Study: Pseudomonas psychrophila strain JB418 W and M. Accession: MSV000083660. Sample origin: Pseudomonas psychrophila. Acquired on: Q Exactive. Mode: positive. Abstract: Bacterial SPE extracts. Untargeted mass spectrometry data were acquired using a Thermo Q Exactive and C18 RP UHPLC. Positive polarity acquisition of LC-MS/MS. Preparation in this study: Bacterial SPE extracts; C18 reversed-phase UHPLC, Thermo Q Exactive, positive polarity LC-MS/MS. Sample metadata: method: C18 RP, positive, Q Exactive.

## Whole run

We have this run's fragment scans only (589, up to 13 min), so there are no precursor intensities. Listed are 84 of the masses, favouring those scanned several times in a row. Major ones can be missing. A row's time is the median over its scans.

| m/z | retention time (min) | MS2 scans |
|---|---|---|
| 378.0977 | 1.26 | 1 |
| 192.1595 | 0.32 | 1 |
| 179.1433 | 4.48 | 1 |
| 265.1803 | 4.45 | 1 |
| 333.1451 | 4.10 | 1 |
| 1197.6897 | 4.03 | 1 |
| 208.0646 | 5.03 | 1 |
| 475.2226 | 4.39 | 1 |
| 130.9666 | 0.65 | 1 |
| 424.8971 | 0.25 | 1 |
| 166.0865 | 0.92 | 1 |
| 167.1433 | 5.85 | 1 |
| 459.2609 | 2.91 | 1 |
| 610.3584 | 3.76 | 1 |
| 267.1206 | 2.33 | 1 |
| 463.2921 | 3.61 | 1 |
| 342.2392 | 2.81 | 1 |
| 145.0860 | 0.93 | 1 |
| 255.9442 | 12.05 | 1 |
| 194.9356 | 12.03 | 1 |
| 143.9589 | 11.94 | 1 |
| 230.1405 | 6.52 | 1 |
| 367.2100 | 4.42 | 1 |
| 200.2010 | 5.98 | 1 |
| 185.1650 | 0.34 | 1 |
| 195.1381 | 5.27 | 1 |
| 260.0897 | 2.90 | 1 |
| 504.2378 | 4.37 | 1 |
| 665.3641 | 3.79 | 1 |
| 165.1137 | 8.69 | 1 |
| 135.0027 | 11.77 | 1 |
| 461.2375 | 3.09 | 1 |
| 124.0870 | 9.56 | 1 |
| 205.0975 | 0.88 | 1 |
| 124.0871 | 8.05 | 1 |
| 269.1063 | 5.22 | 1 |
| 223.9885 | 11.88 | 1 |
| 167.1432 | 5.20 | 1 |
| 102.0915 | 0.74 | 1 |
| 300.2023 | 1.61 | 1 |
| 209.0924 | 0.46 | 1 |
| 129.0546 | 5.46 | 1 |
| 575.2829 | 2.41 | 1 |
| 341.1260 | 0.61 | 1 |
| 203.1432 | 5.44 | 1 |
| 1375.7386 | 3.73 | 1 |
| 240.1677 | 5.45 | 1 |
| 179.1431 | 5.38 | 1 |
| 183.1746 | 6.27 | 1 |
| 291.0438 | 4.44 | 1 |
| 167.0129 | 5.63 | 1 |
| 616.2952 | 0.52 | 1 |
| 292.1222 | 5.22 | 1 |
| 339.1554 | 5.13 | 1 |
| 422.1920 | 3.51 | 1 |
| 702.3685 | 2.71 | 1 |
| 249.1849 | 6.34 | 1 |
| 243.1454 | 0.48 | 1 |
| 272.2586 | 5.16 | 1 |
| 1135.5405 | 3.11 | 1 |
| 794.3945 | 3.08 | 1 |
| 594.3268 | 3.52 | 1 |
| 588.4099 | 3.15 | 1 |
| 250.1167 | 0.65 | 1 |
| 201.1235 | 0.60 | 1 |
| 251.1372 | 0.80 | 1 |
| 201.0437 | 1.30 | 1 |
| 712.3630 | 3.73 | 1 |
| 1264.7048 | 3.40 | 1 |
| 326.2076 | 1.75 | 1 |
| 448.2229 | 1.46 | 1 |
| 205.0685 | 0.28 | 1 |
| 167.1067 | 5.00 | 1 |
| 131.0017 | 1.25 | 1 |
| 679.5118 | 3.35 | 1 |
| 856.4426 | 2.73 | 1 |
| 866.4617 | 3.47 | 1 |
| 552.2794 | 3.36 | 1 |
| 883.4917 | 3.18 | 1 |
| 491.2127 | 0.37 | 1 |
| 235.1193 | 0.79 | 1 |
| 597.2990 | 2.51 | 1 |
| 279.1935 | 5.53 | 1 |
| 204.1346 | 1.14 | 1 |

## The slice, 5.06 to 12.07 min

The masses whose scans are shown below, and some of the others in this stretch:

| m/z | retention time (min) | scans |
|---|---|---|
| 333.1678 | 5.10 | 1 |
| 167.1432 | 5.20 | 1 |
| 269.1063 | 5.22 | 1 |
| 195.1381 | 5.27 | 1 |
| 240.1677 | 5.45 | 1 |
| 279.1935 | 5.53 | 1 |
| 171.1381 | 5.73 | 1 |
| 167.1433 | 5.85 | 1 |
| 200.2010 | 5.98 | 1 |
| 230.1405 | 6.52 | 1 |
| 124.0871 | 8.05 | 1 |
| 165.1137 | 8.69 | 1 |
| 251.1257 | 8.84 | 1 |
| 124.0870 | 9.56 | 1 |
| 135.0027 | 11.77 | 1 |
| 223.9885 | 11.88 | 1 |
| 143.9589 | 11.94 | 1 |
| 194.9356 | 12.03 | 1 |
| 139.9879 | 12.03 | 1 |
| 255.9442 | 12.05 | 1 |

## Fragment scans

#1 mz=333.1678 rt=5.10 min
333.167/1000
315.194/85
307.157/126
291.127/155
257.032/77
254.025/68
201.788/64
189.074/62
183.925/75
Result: Ion formula C17H26NaO5+; adduct and structure open. This ion alone may not settle the call.

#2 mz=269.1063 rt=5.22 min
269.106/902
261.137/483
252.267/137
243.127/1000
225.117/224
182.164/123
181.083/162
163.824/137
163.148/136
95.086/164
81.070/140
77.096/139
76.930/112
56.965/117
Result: Neutral losses: CO2 to 225.117. Small ions: 95.086 C7H11+, 81.070 C6H9+.

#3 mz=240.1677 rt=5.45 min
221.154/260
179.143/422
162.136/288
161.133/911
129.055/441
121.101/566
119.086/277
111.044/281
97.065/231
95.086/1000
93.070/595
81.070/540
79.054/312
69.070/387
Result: Ion formula C14H23O3+; adduct and structure open. What was isolated is the M+1 isotope of that ion. Estimated probability 0.98.

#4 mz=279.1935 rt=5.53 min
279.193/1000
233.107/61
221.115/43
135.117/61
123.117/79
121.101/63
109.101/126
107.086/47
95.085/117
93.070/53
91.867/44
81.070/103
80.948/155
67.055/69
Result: Best ion formula, uncertain: C15H28NaO3+. Estimated probability 0.55.
Annotated peaks: m/z 279.193 C15H28NaO3+ precursor; m/z 221.115 C11H18NaO3+ (C4H10 lost); m/z 135.117 C10H15+; m/z 123.117 C9H15+; m/z 121.101 C9H13+; m/z 109.101 C8H13+; m/z 107.086 C8H11+; m/z 95.085 C7H11+; m/z 93.070 C7H9+; m/z 81.070 C6H9+; m/z 67.055 C5H7+

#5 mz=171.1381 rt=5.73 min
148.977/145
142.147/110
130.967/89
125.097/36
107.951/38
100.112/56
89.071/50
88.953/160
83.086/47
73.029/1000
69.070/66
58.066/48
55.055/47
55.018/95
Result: Likely the lipid FA 10:1 (C10H18O2, [M+H]+). Estimated probability 0.73.
Annotated peaks: m/z 83.086 C6H11+ (C4H8O2 lost); m/z 73.029 C3H5O2+ (C7H14 lost); m/z 69.070 C5H9+; m/z 55.055 C4H7+; m/z 55.018 C3H3O+

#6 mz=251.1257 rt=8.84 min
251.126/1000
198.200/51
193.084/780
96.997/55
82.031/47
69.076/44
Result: Ion formula C12H20NaO4+; adduct and structure open. Estimated probability 0.95.
Annotated peaks: m/z 251.126 C12H20NaO4+ precursor; m/z 193.084 C9H14NaO3+ (C3H6O lost)

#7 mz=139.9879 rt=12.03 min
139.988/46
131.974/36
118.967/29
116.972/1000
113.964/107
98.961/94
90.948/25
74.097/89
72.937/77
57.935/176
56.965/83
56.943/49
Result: Likely inorganic or metal-containing ion. Estimated probability 0.80.

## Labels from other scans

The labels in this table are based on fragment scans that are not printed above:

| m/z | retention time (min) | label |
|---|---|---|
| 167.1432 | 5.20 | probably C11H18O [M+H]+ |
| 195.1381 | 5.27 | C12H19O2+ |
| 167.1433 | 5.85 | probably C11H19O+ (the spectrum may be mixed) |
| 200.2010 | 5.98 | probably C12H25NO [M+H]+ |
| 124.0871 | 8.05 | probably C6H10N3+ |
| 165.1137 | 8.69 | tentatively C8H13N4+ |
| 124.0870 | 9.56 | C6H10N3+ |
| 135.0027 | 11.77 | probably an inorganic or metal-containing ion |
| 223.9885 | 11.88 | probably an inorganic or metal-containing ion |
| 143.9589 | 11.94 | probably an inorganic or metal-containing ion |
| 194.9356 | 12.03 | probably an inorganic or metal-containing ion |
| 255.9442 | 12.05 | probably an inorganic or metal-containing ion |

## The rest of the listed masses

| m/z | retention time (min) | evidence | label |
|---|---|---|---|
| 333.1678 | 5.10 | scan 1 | probably C17H26NaO5+ |
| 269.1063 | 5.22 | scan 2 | no label |
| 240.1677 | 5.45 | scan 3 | perhaps an isotope peak of C14H23O3+ |
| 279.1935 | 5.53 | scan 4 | tentatively C15H28NaO3+ |
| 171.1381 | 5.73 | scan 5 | likely FA 10:1, C10H18O2 [M+H]+ |
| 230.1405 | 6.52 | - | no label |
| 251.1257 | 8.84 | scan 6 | C12H20NaO4+ |
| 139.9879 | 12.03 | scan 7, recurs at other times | probably an inorganic or metal-containing ion (perhaps background, or a peak's tail) |